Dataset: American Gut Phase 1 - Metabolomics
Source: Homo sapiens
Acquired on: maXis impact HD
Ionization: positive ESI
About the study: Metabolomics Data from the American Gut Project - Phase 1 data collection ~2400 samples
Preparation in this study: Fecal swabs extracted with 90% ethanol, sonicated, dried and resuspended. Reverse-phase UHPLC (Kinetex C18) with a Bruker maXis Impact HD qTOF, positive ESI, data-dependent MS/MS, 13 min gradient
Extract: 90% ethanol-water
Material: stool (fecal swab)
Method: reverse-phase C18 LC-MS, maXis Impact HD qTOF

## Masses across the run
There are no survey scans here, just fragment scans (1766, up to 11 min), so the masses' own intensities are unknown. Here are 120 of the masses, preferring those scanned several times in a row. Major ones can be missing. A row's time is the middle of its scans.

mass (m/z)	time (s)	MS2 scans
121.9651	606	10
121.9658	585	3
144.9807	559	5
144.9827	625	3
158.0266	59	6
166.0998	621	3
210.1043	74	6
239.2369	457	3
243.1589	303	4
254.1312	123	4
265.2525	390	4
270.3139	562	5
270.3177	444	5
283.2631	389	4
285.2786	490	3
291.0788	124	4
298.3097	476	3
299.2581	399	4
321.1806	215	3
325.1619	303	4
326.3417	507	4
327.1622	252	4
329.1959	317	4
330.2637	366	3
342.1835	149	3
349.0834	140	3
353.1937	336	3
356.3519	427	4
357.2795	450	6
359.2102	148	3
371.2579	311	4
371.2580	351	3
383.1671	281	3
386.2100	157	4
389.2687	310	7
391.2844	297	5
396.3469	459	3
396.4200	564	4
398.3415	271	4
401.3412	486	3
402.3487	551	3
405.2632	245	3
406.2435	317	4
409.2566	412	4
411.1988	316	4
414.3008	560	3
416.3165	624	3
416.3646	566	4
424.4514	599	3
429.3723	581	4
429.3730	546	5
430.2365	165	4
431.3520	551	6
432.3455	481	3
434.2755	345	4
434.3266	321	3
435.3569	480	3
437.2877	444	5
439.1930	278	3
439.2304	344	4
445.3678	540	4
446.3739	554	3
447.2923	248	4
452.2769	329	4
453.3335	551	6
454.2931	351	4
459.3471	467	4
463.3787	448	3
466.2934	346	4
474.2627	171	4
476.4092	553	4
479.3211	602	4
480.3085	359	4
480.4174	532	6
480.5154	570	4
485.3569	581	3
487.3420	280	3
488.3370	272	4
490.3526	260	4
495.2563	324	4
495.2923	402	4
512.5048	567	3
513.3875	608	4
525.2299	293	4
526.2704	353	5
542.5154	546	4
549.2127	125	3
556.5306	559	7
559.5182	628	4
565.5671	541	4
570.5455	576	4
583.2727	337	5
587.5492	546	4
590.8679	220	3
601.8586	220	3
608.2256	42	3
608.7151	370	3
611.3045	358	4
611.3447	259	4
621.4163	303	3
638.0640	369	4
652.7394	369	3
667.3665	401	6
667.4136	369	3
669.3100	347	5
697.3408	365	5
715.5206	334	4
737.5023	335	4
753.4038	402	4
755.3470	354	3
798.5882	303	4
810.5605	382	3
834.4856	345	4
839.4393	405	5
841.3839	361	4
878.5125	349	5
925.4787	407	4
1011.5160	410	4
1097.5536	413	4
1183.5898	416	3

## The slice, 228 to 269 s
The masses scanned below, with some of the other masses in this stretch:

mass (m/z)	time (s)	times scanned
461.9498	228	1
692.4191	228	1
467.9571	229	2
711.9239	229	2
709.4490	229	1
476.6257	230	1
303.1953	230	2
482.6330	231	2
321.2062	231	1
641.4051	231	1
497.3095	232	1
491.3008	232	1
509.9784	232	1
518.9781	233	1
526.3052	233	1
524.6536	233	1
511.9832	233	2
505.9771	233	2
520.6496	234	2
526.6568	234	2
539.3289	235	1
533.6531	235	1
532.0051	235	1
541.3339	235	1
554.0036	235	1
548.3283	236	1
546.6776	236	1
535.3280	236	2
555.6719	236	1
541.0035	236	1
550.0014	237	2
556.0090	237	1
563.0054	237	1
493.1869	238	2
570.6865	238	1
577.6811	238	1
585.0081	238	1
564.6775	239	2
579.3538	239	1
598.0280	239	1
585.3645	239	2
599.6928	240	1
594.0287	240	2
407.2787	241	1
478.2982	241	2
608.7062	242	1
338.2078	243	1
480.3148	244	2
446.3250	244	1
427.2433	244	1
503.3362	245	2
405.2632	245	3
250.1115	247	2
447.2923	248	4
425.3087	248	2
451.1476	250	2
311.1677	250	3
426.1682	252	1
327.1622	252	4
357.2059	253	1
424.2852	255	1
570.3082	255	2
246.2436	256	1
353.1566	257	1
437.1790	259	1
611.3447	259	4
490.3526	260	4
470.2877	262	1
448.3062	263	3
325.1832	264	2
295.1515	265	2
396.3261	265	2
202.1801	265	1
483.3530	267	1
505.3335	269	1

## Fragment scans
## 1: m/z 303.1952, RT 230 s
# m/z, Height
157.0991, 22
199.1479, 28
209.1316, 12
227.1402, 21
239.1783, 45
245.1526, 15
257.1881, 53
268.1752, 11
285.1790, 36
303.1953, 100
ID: Ion formula C19H27O3+; adduct and structure open. A better scan would help confirm this.

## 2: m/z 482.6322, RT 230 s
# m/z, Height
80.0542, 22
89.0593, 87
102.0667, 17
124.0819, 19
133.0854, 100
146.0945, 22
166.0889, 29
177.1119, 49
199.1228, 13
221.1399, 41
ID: Low-mass fragments fit 133.0854 C6H13O3+, 89.0593 C4H9O2+. Often a marker: 133.0854 (polyethylene glycol unit), 89.0593 (polyethylene glycol unit); isomers are possible.

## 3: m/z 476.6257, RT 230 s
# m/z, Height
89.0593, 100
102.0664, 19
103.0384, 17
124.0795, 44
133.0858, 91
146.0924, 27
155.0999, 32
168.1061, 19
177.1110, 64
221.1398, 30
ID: Low-mass fragments fit 133.0858 C6H13O3+, 103.0384 C4H7O3+, 89.0593 C4H9O2+. Often a marker: 133.0858 (polyethylene glycol unit), 89.0593 (polyethylene glycol unit); isomers are possible.

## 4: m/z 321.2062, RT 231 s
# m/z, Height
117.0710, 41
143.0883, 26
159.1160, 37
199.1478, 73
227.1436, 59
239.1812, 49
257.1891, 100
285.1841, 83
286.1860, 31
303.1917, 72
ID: Ion formula C19H29O4+; adduct and structure open. This ion alone may not settle the call.

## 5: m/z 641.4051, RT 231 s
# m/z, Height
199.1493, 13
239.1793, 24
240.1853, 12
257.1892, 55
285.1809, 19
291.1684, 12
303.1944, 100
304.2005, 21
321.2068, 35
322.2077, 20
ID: Tentative composition C38H57O8+.
Annotated peaks: m/z 303.1944 C19H27O3+; m/z 257.1892 C18H25O+; m/z 239.1793 C18H23+

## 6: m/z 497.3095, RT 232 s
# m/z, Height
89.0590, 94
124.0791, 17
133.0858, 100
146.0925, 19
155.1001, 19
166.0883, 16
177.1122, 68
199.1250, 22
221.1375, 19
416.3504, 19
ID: Tentative composition C27H45O8+. A better scan would help confirm this.

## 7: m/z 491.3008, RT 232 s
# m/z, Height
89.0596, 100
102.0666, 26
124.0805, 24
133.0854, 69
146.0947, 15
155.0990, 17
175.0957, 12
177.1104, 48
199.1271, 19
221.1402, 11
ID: Tentative composition C28H43O7+. This ion alone may not settle the call.
Annotated peaks: m/z 175.0957 C8H15O4+

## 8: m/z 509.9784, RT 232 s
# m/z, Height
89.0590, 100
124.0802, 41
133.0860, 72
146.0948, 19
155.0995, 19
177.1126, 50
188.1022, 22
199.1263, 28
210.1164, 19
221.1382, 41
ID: Low-mass fragments fit 133.0860 C6H13O3+, 89.0590 C4H9O2+. Often a marker: 133.0860 (polyethylene glycol unit), 89.0590 (polyethylene glycol unit); isomers are possible.

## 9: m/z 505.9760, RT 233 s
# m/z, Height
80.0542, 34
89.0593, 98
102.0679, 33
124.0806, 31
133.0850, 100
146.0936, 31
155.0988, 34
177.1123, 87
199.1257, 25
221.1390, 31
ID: Low-mass fragments fit 89.0593 C4H9O2+. Often a marker: 89.0593 (polyethylene glycol unit); isomers are possible.

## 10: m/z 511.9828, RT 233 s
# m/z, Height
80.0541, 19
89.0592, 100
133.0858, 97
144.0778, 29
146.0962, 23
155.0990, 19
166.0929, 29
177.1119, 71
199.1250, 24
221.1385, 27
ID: Low-mass fragments fit 146.0962 C10H12N+, 133.0858 C6H13O3+, 89.0592 C4H9O2+. Often a marker: 133.0858 (polyethylene glycol unit), 89.0592 (polyethylene glycol unit); isomers are possible.

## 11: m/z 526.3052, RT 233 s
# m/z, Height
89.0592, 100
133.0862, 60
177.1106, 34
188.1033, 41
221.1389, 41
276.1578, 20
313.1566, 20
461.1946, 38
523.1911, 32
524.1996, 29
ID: Low-mass fragments fit 133.0862 C6H13O3+, 89.0592 C4H9O2+. Often a marker: 133.0862 (polyethylene glycol unit), 89.0592 (polyethylene glycol unit); isomers are possible.

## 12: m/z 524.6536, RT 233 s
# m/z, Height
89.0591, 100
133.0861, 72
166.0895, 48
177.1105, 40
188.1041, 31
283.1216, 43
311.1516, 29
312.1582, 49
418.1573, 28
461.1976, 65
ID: Low-mass fragments fit 133.0861 C6H13O3+, 89.0591 C4H9O2+. Often a marker: 133.0861 (polyethylene glycol unit), 89.0591 (polyethylene glycol unit); isomers are possible.

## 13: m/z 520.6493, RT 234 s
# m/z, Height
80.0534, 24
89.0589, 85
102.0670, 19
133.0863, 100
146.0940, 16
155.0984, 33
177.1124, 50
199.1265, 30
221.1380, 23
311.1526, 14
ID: Low-mass fragments fit 133.0863 C6H13O3+, 89.0589 C4H9O2+. Often a marker: 133.0863 (polyethylene glycol unit), 89.0589 (polyethylene glycol unit); isomers are possible.

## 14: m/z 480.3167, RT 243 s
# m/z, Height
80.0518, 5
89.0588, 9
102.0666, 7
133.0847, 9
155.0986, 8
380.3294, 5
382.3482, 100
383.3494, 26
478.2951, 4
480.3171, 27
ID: Tentative composition C23H46NO9+. This ion alone may not settle the call. Much of the strong signal is not assigned to this ion.

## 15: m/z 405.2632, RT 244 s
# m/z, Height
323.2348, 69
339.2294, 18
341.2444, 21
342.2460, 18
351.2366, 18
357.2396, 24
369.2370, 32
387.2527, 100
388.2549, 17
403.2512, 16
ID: Likely formula C24H36O5 ([M+H]+, ion C24H37O5+).

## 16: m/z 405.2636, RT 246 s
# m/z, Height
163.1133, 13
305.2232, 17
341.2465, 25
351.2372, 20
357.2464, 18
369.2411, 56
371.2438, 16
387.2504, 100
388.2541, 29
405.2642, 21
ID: Likely formula C24H36O5 ([M+H]+, ion C24H37O5+).
Annotated peaks: m/z 405.2642 C24H37O5+ precursor; m/z 387.2504 C24H35O4+ (H2O lost); m/z 369.2411 C24H33O3+ (2 H2O lost); m/z 341.2465 C23H33O2+ (CH2O2 + H2O lost)

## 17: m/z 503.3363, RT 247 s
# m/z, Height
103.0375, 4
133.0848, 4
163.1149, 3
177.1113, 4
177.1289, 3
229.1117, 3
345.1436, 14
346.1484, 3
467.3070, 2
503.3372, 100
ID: Unknown.

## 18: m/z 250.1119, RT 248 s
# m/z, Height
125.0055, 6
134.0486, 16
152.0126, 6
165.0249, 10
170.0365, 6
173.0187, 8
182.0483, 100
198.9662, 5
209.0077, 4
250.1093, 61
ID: Mass differences fit C5H8 to 182.0483.

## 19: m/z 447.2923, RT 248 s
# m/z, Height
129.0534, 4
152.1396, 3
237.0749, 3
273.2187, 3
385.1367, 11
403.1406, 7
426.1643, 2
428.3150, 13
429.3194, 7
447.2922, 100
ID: Tentative composition C21H44NaO8+. This ion alone may not settle the call.

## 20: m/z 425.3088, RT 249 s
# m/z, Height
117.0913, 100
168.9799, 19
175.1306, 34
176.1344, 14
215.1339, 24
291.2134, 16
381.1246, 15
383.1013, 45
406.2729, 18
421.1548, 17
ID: Tentative composition C21H45O8+. A better scan would help confirm this.

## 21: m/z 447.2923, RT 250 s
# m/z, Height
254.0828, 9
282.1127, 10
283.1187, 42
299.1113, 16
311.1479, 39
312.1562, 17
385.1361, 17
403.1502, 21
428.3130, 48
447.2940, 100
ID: Tentative composition C21H44NaO8+. This ion alone may not settle the call. Much of the strong signal is not assigned to this ion.

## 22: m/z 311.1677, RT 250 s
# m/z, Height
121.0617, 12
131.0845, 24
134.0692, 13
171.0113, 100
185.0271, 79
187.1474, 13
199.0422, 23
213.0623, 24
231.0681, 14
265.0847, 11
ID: Tentative composition C17H27O3S+.
Annotated peaks: m/z 199.0422 C9H11O3S+ (C8H16 lost); m/z 187.1474 C14H19+ (C3H8O3S lost); m/z 185.0271 C8H9O3S+ (C9H18 lost); m/z 171.0113 C7H7O3S+ (C10H20 lost); m/z 131.0845 C10H11+ (C7H16O3S lost)

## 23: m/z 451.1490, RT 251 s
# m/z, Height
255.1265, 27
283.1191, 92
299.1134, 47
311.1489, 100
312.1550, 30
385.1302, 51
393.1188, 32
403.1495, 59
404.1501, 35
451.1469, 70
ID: Formula candidates: C16H27N4O9S+ 0.12.

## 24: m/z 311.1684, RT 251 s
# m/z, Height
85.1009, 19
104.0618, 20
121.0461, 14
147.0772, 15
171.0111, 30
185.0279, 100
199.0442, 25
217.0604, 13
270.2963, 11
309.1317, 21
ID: Tentative composition C17H27O3S+. A better scan would help confirm this.

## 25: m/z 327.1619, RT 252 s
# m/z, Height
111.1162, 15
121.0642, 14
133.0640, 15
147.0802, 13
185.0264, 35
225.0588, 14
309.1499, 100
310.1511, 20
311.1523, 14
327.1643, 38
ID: Tentative composition C17H27O4S+. A better scan would help confirm this.
Annotated peaks: m/z 327.1643 C17H27O4S+ precursor; m/z 309.1499 C17H25O3S+ (H2O lost); m/z 185.0264 C8H9O3S+ (C9H18O lost); m/z 147.0802 C10H11O+ (C7H16O3S lost); m/z 133.0640 C9H9O+ (C8H18O3S lost); m/z 121.0642 C8H9O+; m/z 111.1162 C8H15+

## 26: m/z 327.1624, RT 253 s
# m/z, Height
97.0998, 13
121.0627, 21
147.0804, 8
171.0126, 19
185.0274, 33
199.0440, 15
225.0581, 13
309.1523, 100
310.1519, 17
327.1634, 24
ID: Tentative composition C17H27O4S+. A better scan would help confirm this.

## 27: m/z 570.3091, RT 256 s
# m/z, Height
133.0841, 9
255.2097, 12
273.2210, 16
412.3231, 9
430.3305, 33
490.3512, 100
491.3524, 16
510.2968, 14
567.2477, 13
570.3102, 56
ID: Tentative composition C29H48NO8S+.
Annotated peaks: m/z 570.3102 C29H48NO8S+ precursor; m/z 490.3512 C29H48NO5+ (SO3 lost); m/z 430.3305 C27H44NO3+ (C2H4O5S lost); m/z 273.2210 C19H29O+; m/z 255.2097 C19H27+

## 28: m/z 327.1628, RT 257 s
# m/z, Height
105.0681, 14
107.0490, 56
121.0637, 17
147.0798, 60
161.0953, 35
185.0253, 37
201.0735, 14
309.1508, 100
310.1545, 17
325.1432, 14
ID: Tentative composition C17H27O4S+.
Annotated peaks: m/z 309.1508 C17H25O3S+ (H2O lost); m/z 185.0253 C8H9O3S+ (C9H18O lost); m/z 161.0953 C11H13O+ (C6H14O3S lost); m/z 147.0798 C10H11O+ (C7H16O3S lost); m/z 121.0637 C8H9O+; m/z 107.0490 C7H7O+
Chance of each structure for C17H26O4S [M+H]+: (4-nonylphenyl) oxirane-2-sulfonate, CCCCCCCCCc1ccc(OS(=O)(=O)C2CO2)cc1, p=15%; not listed, p=85%

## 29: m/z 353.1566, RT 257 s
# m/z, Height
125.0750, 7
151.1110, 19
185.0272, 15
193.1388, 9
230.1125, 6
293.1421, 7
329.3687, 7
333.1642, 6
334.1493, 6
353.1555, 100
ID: Tentative composition C16H26NaO7+.

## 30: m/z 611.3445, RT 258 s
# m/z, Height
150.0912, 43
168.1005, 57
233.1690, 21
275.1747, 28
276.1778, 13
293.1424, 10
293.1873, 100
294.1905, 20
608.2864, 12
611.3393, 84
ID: Likely formula C33H46N4O7 ([M+H]+, ion C33H47N4O7+). A better scan would help confirm this.
Annotated peaks: m/z 611.3393 C33H47N4O7+ precursor; m/z 293.1873 C19H23N3+•; m/z 275.1747 C16H23N2O2+; m/z 150.0912 C9H12NO+

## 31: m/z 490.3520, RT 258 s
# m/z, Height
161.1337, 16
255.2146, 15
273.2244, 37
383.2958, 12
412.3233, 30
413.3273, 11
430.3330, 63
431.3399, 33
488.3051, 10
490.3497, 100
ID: Tentative composition C29H48NO5+.

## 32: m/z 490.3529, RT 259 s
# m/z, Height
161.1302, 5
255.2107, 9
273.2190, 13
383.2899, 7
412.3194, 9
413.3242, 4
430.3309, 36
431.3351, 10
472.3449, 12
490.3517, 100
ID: Ion formula C29H48NO5+; adduct and structure open. A better scan would help confirm this.
Annotated peaks: m/z 490.3517 C29H48NO5+ precursor; m/z 430.3309 C27H44NO3+ (C2H4O2 lost); m/z 412.3194 C27H42NO2+ (C2H6O3 lost); m/z 255.2107 C19H27+

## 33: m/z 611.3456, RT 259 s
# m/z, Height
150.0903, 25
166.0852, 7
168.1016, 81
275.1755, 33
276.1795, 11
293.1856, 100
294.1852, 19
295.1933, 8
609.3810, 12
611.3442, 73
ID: Tentative composition C33H47N4O7+. A better scan would help confirm this.
Annotated peaks: m/z 611.3442 C33H47N4O7+ precursor; m/z 294.1852 C20H24NO+; m/z 293.1856 C16H25N2O3+; m/z 275.1755 C16H23N2O2+; m/z 168.1016 C9H14NO2+; m/z 166.0852 C9H12NO2+; m/z 150.0903 C9H12NO+

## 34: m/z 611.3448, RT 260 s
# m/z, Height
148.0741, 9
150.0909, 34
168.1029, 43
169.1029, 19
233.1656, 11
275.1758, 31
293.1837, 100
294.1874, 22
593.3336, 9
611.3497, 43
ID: Likely formula C33H46N4O7 ([M+H]+, ion C33H47N4O7+). A better scan would help confirm this.
Annotated peaks: m/z 593.3336 C33H45N4O6+ (H2O lost); m/z 275.1758 C16H23N2O2+; m/z 150.0909 C9H12NO+

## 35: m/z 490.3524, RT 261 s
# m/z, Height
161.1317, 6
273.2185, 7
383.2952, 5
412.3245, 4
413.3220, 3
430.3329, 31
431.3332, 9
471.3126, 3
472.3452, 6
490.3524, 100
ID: Ion formula C29H48NO5+; adduct and structure open. A better scan would help confirm this.

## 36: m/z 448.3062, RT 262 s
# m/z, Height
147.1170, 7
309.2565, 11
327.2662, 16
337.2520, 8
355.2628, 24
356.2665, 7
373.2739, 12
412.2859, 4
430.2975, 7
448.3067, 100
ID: Likely formula C26H41NO5 ([M+H]+, ion C26H42NO5+). Class: Steroids and steroid derivatives.
Annotated peaks: m/z 448.3067 C26H42NO5+ precursor; m/z 373.2739 C24H37O3+ (C2H5NO2 lost); m/z 355.2628 C24H35O2+ (C2H7NO3 lost); m/z 337.2520 C24H33O+; m/z 327.2662 C23H35O+ (C3H7NO4 lost); m/z 309.2565 C23H33+ (C3H9NO5 lost); m/z 147.1170 C11H15+

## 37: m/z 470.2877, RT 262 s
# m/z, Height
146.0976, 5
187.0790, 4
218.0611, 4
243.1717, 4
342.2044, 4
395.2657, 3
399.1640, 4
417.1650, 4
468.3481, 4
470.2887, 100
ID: Comes out with scan 36, and together they fit one molecule, C26H41NO5, as [M+H]+ there and [M+Na]+ here. The ion is then C26H41NNaO5+.

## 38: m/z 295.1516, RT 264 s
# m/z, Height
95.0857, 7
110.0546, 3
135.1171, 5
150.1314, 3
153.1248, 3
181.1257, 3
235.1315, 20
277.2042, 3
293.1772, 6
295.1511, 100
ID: Tentative composition C14H24NaO5+.

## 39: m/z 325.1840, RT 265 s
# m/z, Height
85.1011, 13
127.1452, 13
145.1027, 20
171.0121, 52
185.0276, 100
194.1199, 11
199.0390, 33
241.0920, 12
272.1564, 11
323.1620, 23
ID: Tentative composition C18H29O3S+. A better scan would help confirm this.

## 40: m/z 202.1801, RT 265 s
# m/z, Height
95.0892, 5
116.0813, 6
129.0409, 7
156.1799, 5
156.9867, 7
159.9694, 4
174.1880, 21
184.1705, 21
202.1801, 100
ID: Ion formula C11H24NO2+; adduct and structure open. A better scan would help confirm this.

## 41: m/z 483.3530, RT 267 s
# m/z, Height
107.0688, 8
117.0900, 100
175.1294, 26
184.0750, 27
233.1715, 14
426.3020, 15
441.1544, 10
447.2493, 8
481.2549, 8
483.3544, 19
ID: [M+H]+ of C24H50O9, probably PPG (8), CC(O)COC(C)COC(C)COC(C)COC(C)COC(C)COC(C)COC(C)CO. Class: Organooxygen compounds.
Annotated peaks: m/z 483.3544 C24H51O9+ precursor; m/z 117.0900 C6H13O2+
Chance of each structure for C24H50O9 [M+H]+: PPG (8), CC(O)COC(C)COC(C)COC(C)COC(C)COC(C)COC(C)COC(C)CO, p=79%; not listed, p=21%

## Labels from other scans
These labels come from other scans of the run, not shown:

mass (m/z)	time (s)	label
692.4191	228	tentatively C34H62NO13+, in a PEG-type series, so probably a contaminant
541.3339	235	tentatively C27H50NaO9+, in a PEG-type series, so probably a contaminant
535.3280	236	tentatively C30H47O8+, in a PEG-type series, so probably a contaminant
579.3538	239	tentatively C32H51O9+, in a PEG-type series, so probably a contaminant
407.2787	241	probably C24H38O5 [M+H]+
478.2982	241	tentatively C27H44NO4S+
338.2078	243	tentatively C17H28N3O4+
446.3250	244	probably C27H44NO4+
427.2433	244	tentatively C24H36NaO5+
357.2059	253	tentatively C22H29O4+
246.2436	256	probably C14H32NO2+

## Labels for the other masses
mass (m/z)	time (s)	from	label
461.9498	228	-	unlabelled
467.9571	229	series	likely an ethoxylated polymer, in a series 44.026 Da apart in neutral mass
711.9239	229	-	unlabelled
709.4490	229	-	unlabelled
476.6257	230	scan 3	unlabelled
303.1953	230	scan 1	probably C19H27O3+
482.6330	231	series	likely an ethoxylated polymer, in a series 44.026 Da apart in neutral mass
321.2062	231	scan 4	probably C19H29O4+
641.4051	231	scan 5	tentatively C38H57O8+
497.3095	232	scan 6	tentatively C27H45O8+, in a PEG-type series, so probably a contaminant
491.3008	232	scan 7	tentatively C28H43O7+
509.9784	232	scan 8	unlabelled
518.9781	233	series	likely an ethoxylated polymer, in a series 44.026 Da apart in neutral mass
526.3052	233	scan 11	unlabelled
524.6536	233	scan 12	unlabelled
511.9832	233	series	likely an ethoxylated polymer, in a series 44.026 Da apart in neutral mass
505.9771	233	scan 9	unlabelled
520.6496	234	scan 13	unlabelled
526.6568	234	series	likely an ethoxylated polymer, in a series 44.026 Da apart in neutral mass
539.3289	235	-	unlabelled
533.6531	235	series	likely an ethoxylated polymer, in a series 44.026 Da apart in neutral mass
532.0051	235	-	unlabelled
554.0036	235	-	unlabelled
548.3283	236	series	likely an ethoxylated polymer, in a series 44.026 Da apart in neutral mass
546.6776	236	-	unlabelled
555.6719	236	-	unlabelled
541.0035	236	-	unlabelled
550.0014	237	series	likely an ethoxylated polymer, in a series 44.026 Da apart in neutral mass
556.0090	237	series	likely an ethoxylated polymer, in a series 44.026 Da apart in neutral mass
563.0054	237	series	likely an ethoxylated polymer, in a series 44.026 Da apart in neutral mass
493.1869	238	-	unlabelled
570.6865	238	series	likely an ethoxylated polymer, in a series 44.026 Da apart in neutral mass
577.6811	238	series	likely an ethoxylated polymer, in a series 44.026 Da apart in neutral mass
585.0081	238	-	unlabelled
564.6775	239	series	likely an ethoxylated polymer, in a series 44.026 Da apart in neutral mass
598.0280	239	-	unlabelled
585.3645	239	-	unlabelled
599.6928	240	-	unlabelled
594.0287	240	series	likely an ethoxylated polymer, in a series 44.026 Da apart in neutral mass
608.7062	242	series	likely an ethoxylated polymer, in a series 44.026 Da apart in neutral mass
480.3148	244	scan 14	tentatively C23H46NO9+ (the spectrum may be mixed)
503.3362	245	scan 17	unlabelled
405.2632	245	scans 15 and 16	probably C24H36O5 [M+H]+
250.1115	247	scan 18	unlabelled
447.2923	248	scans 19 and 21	tentatively C21H44NaO8+
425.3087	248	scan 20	tentatively C21H45O8+
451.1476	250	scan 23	unlabelled
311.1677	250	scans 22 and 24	tentatively C17H27O3S+
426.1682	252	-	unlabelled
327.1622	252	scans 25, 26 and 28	tentatively C17H27O4S+
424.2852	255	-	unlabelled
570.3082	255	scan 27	tentatively C29H48NO8S+
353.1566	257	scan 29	tentatively C16H26NaO7+
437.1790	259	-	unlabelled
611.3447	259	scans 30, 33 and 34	probably C33H46N4O7 [M+H]+
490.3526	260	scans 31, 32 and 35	tentatively C29H48NO5+
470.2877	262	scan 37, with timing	probably [M+Na]+ of the molecule that gives 448.3062 (C26H41NO5)
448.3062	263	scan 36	probably C26H41NO5 [M+H]+
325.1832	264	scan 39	tentatively C18H29O3S+
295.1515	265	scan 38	tentatively C14H24NaO5+
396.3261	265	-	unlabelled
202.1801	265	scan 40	probably C11H24NO2+
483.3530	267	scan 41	likely PPG (8), C24H50O9 [M+H]+, usually a lab contaminant
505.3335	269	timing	probably [M+Na]+ of the molecule that gives 483.3530 (likely PPG (8)), usually a lab contaminant

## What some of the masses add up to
- At 263 s, 2 masses probably come from one molecule, C26H41NO5: 448.3062 [M+H]+ and 470.2877 [M+Na]+.
- At 267 s, 2 masses probably come from one molecule, likely PPG (8) (C24H50O9), usually a lab contaminant: 483.3530 [M+H]+ and 505.3335 [M+Na]+.